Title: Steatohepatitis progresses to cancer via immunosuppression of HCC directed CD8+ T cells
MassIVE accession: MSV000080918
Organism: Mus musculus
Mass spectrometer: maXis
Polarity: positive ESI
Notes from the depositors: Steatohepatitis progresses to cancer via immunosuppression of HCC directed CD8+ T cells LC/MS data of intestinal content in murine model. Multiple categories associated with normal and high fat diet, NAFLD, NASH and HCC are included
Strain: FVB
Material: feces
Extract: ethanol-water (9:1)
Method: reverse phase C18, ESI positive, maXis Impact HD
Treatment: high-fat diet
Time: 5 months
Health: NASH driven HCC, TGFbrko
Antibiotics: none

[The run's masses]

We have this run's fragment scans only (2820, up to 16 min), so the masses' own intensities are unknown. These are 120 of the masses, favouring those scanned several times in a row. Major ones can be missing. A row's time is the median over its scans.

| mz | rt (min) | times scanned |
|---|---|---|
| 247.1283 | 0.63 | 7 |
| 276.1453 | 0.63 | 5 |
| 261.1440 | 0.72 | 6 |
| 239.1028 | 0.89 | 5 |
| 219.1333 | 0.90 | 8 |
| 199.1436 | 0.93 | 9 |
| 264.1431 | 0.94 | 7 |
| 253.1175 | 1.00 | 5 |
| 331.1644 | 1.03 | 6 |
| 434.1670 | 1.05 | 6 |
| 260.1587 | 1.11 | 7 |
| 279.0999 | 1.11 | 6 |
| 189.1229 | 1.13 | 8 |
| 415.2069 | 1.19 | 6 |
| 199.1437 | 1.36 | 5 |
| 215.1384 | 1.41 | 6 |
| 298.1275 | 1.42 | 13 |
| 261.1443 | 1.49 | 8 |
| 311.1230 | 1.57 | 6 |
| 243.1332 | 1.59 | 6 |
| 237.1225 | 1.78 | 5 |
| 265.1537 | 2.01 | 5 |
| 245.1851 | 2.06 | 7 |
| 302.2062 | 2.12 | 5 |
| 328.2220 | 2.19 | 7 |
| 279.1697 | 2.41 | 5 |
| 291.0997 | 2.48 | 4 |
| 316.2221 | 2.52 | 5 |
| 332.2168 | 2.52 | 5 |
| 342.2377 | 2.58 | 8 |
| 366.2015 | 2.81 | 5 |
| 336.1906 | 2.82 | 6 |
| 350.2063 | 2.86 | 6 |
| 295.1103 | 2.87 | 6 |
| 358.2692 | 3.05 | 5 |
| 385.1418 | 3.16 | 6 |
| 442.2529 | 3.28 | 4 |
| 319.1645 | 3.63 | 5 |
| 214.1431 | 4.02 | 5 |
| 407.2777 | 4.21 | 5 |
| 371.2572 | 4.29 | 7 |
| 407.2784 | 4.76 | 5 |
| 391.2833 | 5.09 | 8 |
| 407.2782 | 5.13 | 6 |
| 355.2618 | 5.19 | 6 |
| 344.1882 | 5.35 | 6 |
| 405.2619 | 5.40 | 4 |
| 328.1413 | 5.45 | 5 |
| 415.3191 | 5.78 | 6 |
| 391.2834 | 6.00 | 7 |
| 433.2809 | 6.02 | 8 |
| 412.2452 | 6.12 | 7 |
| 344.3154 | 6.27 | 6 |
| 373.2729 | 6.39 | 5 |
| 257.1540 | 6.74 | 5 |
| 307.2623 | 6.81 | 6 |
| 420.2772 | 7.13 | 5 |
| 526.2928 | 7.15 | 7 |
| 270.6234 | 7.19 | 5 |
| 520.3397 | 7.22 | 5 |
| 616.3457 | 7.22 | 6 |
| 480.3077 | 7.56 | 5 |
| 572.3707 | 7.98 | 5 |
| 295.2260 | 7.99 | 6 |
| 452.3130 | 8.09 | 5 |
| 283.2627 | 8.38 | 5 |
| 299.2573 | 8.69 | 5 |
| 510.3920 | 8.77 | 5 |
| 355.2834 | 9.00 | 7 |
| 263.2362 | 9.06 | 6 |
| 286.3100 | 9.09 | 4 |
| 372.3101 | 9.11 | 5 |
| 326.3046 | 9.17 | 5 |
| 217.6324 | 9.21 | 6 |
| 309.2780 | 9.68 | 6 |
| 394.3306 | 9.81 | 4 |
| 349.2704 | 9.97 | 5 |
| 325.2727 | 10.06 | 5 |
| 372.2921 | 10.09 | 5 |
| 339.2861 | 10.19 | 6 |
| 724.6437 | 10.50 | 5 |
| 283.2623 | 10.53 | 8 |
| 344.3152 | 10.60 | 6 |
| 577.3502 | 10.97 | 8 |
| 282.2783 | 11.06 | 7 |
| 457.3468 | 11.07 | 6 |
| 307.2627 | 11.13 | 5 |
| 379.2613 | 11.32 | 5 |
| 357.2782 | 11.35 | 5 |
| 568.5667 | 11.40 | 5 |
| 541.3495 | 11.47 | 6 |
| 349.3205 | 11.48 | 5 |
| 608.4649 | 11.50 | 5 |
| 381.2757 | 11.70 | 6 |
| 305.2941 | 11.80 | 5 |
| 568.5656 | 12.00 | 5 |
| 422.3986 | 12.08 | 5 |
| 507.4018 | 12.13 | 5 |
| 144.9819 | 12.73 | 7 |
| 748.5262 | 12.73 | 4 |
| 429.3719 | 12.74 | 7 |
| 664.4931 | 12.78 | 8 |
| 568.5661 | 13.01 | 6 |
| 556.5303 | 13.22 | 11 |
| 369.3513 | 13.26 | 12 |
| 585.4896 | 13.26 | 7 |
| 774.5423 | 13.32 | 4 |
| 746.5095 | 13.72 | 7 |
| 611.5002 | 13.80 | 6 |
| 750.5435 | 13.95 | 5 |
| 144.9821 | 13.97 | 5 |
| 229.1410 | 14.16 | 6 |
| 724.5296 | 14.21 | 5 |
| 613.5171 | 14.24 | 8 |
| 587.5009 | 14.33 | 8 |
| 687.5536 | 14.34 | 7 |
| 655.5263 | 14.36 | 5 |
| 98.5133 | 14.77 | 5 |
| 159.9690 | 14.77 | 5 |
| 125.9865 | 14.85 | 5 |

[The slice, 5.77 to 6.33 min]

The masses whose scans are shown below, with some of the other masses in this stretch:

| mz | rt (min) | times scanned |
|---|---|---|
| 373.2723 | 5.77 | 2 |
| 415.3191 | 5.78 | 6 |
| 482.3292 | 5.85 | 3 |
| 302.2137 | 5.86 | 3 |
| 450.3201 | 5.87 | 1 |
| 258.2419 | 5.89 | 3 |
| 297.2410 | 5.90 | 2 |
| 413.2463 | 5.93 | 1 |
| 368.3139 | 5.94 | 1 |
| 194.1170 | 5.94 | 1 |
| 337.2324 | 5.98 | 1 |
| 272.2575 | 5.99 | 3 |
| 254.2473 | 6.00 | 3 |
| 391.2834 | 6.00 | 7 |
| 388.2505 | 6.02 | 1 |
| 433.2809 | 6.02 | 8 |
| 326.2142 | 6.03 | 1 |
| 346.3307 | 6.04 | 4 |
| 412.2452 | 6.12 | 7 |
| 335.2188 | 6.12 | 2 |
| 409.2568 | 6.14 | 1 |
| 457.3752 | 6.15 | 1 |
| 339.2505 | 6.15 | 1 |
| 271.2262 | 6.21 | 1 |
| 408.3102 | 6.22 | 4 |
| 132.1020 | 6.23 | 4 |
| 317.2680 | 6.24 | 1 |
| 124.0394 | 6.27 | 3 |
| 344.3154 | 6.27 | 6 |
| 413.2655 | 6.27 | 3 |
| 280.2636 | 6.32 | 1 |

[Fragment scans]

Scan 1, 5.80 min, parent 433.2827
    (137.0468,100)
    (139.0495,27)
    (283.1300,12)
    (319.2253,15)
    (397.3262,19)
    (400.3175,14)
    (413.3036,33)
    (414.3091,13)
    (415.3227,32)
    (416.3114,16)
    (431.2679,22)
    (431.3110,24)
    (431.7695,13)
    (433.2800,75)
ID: No annotation.

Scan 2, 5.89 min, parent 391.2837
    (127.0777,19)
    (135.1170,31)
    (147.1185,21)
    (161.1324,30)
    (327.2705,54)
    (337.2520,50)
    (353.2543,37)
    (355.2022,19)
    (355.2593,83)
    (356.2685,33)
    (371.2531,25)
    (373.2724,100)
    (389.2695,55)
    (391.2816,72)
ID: Mass differences fit CH2O2 + H2O to 327.2705. By mass alone: 161.1324 C12H17+, 135.1170 C10H15+.

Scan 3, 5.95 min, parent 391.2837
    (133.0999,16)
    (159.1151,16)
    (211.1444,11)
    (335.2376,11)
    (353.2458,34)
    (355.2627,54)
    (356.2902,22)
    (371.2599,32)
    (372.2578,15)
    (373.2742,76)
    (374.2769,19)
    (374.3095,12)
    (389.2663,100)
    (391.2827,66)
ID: The ion is C24H39O4+. This scan alone may not settle the call.

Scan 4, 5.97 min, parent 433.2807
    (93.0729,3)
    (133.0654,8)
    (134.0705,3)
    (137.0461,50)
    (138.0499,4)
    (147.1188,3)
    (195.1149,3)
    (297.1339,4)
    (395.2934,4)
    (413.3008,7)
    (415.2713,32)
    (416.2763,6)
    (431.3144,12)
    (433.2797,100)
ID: Mass differences fit H2O to 415.2713. Candidate ion formulas, none certain: C23H37N4O4+ 0.20.

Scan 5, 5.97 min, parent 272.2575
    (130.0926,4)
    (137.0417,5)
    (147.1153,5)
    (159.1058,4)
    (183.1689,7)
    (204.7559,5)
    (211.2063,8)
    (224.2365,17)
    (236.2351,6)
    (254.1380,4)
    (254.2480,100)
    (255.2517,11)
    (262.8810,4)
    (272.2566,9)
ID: The ion is C16H34NO2+. This scan alone may not settle the call. Confidence 0.97.
Annotated peaks:
m/z 272.2566 precursor
m/z 254.2480 C16H32NO+
m/z 224.2365 C15H30N+
m/z 211.2063 C14H27O+

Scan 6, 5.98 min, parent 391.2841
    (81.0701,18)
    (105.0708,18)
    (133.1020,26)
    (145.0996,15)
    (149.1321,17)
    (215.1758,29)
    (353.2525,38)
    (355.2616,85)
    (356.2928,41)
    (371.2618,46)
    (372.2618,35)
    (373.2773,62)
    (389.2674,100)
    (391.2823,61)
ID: By mass alone: 149.1321 C11H17+, 133.1020 C10H13+, 105.0708 C8H9+, 81.0701 C6H9+.

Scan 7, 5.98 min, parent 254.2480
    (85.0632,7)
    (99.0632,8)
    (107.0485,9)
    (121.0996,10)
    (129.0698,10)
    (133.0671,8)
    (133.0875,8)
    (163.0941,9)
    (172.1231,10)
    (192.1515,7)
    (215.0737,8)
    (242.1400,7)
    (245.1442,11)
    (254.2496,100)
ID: Ion formula probably C16H32NO+. This scan alone may not settle the call.

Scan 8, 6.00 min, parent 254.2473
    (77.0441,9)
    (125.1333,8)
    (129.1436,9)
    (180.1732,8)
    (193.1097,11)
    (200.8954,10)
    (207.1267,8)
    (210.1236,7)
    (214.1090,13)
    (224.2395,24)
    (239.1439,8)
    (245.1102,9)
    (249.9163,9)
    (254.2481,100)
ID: Ion formula probably C16H32NO+. This scan alone may not settle the call.

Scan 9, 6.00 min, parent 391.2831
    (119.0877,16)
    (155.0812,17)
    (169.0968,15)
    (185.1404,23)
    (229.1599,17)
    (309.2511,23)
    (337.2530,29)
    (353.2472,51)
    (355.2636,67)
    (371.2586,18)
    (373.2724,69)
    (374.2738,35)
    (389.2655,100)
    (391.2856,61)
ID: Mass differences fit 2 H2O to 355.2636, 3 H2O to 337.2530.

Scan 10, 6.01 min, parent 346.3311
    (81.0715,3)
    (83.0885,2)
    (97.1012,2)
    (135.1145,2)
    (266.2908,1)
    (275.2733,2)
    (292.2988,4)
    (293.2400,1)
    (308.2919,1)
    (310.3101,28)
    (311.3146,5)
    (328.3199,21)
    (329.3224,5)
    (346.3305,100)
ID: Ion formula probably C20H44NO3+. This scan alone may not settle the call. Confidence 0.80.
Annotated peaks:
m/z 346.3305 precursor
m/z 328.3199 C20H42NO2+
m/z 310.3101 C20H40NO+
m/z 275.2733 C20H35+
m/z 97.1012 C7H13+

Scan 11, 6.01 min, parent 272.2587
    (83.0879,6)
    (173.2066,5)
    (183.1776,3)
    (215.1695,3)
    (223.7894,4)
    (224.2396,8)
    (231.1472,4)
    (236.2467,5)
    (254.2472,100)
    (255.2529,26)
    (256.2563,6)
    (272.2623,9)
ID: The ion is C16H34NO2+. This scan alone may not settle the call. Confidence 0.97.
Annotated peaks:
m/z 254.2472 C16H32NO+

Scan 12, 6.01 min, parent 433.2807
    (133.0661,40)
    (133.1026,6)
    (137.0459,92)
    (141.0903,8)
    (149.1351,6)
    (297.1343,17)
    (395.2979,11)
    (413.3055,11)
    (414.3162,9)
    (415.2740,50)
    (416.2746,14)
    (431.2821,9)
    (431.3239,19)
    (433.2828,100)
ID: Unknown.

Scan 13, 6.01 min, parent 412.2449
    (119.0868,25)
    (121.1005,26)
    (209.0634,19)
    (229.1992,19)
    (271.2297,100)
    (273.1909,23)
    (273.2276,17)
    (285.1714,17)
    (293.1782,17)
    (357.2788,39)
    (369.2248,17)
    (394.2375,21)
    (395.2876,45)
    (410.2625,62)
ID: The ion is C18H39NO7P+. This scan alone may not settle the call.

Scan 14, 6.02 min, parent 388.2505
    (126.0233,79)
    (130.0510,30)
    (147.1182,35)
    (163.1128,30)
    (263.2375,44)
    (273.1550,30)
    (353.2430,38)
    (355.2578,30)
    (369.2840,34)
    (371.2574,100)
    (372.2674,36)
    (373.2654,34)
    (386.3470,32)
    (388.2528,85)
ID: By mass alone: 163.1128 C11H15O+, 130.0510 C5H8NO3+.

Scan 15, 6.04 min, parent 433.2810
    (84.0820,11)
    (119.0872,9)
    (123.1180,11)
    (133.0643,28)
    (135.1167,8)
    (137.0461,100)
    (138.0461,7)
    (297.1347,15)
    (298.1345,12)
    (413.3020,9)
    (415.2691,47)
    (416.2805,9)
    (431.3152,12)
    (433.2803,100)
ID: By mass alone: 135.1167 C10H15+. Candidate ion formulas, none certain: C23H37N4O4+ 0.09.

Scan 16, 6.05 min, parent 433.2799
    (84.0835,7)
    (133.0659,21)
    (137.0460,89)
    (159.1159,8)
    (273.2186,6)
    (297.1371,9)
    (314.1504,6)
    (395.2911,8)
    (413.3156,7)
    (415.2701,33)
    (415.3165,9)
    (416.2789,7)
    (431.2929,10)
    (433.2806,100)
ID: Ion formula probably C23H37N4O4+. Confidence 0.57.
Annotated peaks:
m/z 433.2806 precursor
m/z 415.2701 C23H35N4O3+
m/z 273.2186 C14H29N2O3+
m/z 137.0460 C5H5N4O+
m/z 133.0659 C9H9O+

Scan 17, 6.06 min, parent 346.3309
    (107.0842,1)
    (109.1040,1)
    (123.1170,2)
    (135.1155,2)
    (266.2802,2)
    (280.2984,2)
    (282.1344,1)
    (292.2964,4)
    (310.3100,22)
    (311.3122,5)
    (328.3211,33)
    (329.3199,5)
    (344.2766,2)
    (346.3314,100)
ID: Ion formula probably C20H44NO3+. This scan alone may not settle the call. Confidence 0.80.
Annotated peaks:
m/z 346.3314 precursor
m/z 328.3211 C20H42NO2+
m/z 310.3100 C20H40NO+
m/z 123.1170 C9H15+

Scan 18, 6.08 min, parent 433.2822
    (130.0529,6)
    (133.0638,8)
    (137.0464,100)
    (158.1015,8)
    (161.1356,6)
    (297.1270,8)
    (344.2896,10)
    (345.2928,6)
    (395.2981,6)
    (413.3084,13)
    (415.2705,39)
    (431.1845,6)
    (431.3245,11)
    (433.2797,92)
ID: Candidate ion formulas, none certain: C23H37N4O4+ 0.10.

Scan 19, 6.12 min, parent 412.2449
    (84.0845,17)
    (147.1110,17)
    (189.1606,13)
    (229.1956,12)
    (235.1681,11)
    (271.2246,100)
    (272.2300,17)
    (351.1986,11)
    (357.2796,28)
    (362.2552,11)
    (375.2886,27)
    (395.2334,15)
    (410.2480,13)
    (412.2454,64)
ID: Ion formula probably C18H39NO7P+.

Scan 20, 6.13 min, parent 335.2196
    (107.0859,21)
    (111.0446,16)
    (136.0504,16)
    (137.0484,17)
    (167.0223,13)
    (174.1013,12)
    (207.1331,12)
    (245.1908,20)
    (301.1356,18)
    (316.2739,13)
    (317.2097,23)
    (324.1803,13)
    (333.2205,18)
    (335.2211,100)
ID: Ion formula probably C20H31O4+. This scan alone may not settle the call.

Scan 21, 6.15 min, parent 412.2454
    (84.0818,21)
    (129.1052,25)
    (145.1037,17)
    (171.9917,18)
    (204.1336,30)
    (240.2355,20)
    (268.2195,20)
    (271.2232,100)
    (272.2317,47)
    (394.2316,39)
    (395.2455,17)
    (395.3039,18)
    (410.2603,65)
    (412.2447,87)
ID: The ion is C18H39NO7P+. This scan alone may not settle the call.

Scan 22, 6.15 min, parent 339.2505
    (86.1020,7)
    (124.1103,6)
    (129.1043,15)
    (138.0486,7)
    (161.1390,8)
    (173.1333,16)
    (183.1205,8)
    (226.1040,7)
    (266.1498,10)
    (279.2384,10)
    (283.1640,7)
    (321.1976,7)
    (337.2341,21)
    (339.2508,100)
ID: Ion formula probably C18H36NaO4+. This ion alone may not settle the call.

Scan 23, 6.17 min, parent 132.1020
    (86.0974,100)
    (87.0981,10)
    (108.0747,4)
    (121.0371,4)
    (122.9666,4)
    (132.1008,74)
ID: Tentatively Leucine, CC(C)CC(N)C(=O)O or a related isomer (C6H13NO2, [M+H]+). Confidence 0.56. Class: Carboxylic acids and derivatives. This scan alone may not settle the call.
Annotated peaks:
m/z 132.1008 precursor
m/z 86.0974 C5H12N+

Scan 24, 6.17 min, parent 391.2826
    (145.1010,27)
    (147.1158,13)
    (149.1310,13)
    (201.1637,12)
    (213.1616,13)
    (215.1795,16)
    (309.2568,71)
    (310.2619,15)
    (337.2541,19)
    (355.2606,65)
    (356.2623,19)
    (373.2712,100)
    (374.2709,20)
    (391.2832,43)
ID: The ion is C24H39O4+. This scan alone may not settle the call.

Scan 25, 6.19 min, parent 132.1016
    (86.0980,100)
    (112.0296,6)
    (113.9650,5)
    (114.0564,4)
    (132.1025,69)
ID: The ion is C6H14NO2+. This scan alone may not settle the call.

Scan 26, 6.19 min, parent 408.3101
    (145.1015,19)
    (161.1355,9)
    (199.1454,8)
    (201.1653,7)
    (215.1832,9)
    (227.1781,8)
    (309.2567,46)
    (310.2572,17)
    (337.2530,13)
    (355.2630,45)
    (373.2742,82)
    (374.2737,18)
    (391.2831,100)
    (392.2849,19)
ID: Tentatively 12-Ketolithocholic acid, CC(CCC(=O)O)C1CCC2C3CCC4CC(O)CCC4(C)C3CC(=O)C12C (C24H38O4, [M+NH4]+). Confidence 0.55. Class: Steroids and steroid derivatives.
Possible structures for C24H38O4 [M+NH4]+ (probability):
12-Ketolithocholic acid, CC(CCC(=O)O)C1CCC2C3CCC4CC(O)CCC4(C)C3CC(=O)C12C, p=0.55
7beta-Hydroxy-12-oxo-5beta-cholan-24-oic Acid, CC(CCC(=O)O)C1CCC2C3C(O)CC4CCCCC4(C)C3CC(=O)C12C, p=0.07
3a,7k-chenodeoxy-cholic-acid, CC(CCC(=O)O)C1CCC2C3C(=O)CC4CC(O)CCC4(C)C3CCC12C, p=0.06
not listed, p=0.32
Annotated peaks:
m/z 391.2831 C24H39O4+
m/z 373.2742 C24H37O3+
m/z 355.2630 C24H35O2+
m/z 337.2530 C24H33O+
m/z 309.2567 C23H33+
m/z 145.1015 C11H13+

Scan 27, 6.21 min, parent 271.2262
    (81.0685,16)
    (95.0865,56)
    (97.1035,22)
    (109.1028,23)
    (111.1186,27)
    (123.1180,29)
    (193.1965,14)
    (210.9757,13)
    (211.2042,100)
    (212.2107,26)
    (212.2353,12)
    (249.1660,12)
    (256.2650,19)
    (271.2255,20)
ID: Ion formula probably C16H31O3+. Some main peaks are unassigned, so the spectrum may be mixed.

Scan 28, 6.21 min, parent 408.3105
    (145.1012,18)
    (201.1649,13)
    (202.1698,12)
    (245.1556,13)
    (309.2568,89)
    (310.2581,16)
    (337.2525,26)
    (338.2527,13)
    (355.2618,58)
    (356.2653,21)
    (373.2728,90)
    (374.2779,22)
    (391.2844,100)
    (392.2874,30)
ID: Tentatively 12-Ketolithocholic acid, CC(CCC(=O)O)C1CCC2C3CCC4CC(O)CCC4(C)C3CC(=O)C12C (C24H38O4, [M+NH4]+). Confidence 0.56. Class: Steroids and steroid derivatives.
Possible structures for C24H38O4 [M+NH4]+ (probability):
12-Ketolithocholic acid, CC(CCC(=O)O)C1CCC2C3CCC4CC(O)CCC4(C)C3CC(=O)C12C, p=0.56
7beta-Hydroxy-12-oxo-5beta-cholan-24-oic Acid, CC(CCC(=O)O)C1CCC2C3C(O)CC4CCCCC4(C)C3CC(=O)C12C, p=0.07
3a,7k-chenodeoxy-cholic-acid, CC(CCC(=O)O)C1CCC2C3C(=O)CC4CC(O)CCC4(C)C3CCC12C, p=0.06
not listed, p=0.31
Annotated peaks:
m/z 391.2844 C24H39O4+
m/z 373.2728 C24H37O3+
m/z 337.2525 C24H33O+
m/z 309.2568 C23H33+
m/z 201.1649 C15H21+
m/z 145.1012 C11H13+

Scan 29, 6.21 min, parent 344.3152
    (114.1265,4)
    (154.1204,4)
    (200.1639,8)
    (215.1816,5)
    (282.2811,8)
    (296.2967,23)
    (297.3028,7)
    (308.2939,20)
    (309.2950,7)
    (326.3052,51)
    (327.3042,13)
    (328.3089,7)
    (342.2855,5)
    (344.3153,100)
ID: Tentatively the lipid Cer 20:0;O2 (C20H41NO3, [M+H]+). Confidence 0.58.
Annotated peaks:
m/z 344.3153 precursor
m/z 326.3052 C20H40NO2+
m/z 308.2939 C20H38NO+
m/z 296.2967 C19H38NO+
m/z 282.2811 C18H36NO+
m/z 200.1639 C11H22NO2+

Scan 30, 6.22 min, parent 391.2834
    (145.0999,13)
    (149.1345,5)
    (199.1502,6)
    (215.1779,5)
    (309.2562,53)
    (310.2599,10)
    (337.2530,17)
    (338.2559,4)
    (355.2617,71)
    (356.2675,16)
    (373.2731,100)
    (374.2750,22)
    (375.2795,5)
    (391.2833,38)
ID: The ion is C24H39O4+. This scan alone may not settle the call.

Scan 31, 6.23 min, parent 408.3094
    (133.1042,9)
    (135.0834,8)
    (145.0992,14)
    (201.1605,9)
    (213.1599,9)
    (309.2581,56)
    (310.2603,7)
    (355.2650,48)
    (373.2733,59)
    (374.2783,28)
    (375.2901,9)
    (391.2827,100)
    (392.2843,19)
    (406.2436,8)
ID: Likely formula C24H38O4 ([M+NH4]+, ion C24H42NO4+). Confidence 0.85. Class: Steroids and steroid derivatives. This scan alone may not settle the call.
Possible structures for C24H38O4 [M+NH4]+ (probability):
3a,7k-chenodeoxy-cholic-acid, CC(CCC(=O)O)C1CCC2C3C(=O)CC4CC(O)CCC4(C)C3CCC12C, p=0.23
7alpha-hydroxy-3-oxo-5beta-cholan-24-oate, CC(CCC(=O)O)C1CCC2C3C(O)CC4CC(=O)CCC4(C)C3CCC12C, p=0.05
12-Ketolithocholic acid, CC(CCC(=O)O)C1CCC2C3CCC4CC(O)CCC4(C)C3CC(=O)C12C, p=0.04
7beta-Hydroxy-12-oxo-5beta-cholan-24-oic Acid, CC(CCC(=O)O)C1CCC2C3C(O)CC4CCCCC4(C)C3CC(=O)C12C, p=0.03
not listed, p=0.65
Annotated peaks:
m/z 373.2733 C24H37O3+
m/z 355.2650 C24H35O2+
m/z 309.2581 C23H33+

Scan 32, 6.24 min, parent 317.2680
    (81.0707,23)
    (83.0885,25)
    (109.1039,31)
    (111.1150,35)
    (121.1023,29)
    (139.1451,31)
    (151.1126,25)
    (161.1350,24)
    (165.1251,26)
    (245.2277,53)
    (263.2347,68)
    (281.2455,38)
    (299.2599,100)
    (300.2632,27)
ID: Likely formula C18H36O4 ([M+H]+, ion C18H37O4+).

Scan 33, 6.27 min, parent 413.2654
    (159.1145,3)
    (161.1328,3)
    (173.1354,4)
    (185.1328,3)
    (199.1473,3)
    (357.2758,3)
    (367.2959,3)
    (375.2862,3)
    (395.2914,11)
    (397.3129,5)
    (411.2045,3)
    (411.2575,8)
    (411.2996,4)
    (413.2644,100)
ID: Comes out with scan 26, and the two masses fit one molecule, C24H38O4, as [M+NH4]+ there and [M+Na]+ here. So this ion is probably C24H38NaO4+.

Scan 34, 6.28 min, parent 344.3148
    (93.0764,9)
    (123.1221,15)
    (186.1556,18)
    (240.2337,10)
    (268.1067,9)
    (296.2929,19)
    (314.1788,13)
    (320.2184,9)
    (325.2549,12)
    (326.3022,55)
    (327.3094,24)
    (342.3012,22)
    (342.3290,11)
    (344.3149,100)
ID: The ion is C20H42NO3+.

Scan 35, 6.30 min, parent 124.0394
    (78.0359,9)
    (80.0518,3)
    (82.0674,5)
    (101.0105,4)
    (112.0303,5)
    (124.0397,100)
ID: Ion formula probably C6H6NO2+.

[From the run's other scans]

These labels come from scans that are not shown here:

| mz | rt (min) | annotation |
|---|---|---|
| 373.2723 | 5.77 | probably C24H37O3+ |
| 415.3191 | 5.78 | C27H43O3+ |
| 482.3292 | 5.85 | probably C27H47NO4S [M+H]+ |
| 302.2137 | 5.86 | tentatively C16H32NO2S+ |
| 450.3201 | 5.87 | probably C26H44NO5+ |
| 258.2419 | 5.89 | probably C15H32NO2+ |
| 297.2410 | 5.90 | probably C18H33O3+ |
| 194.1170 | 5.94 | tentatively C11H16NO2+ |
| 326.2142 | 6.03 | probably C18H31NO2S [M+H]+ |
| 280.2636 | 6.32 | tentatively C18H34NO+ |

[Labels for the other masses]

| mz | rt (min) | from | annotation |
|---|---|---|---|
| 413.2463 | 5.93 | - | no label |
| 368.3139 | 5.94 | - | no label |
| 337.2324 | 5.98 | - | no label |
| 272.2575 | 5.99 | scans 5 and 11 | probably C16H34NO2+ |
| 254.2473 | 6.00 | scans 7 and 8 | tentatively C16H32NO+ |
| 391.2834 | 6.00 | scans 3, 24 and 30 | probably C24H39O4+ |
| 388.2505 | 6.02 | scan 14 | no label |
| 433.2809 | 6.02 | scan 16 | tentatively C23H37N4O4+ |
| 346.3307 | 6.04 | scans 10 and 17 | tentatively C20H44NO3+ |
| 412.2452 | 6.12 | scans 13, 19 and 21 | probably C18H39NO7P+ |
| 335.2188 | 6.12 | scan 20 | tentatively C20H31O4+ |
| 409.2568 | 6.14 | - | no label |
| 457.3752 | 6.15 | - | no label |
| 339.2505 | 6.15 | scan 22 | tentatively C18H36NaO4+ |
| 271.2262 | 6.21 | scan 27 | tentatively C16H31O3+ (the spectrum may be mixed) |
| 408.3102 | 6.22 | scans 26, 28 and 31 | tentatively 12-Ketolithocholic acid, C24H38O4 [M+NH4]+ |
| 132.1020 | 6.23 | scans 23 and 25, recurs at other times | tentatively Leucine or an isomer, C6H13NO2 [M+H]+ (perhaps background, or a peak's tail) |
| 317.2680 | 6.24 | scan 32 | probably C18H36O4 [M+H]+ |
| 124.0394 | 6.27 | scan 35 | tentatively C6H6NO2+ |
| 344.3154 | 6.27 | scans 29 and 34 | tentatively Cer 20:0;O2, C20H41NO3 [M+H]+ |
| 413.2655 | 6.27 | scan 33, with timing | probably [M+Na]+ of the molecule that gives 408.3102 (tentatively 12-Ketolithocholic acid) |

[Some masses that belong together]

- At 6.22 min, 2 masses probably come from one molecule, tentatively 12-Ketolithocholic acid (C24H38O4): 408.3102 [M+NH4]+ and 413.2655 [M+Na]+.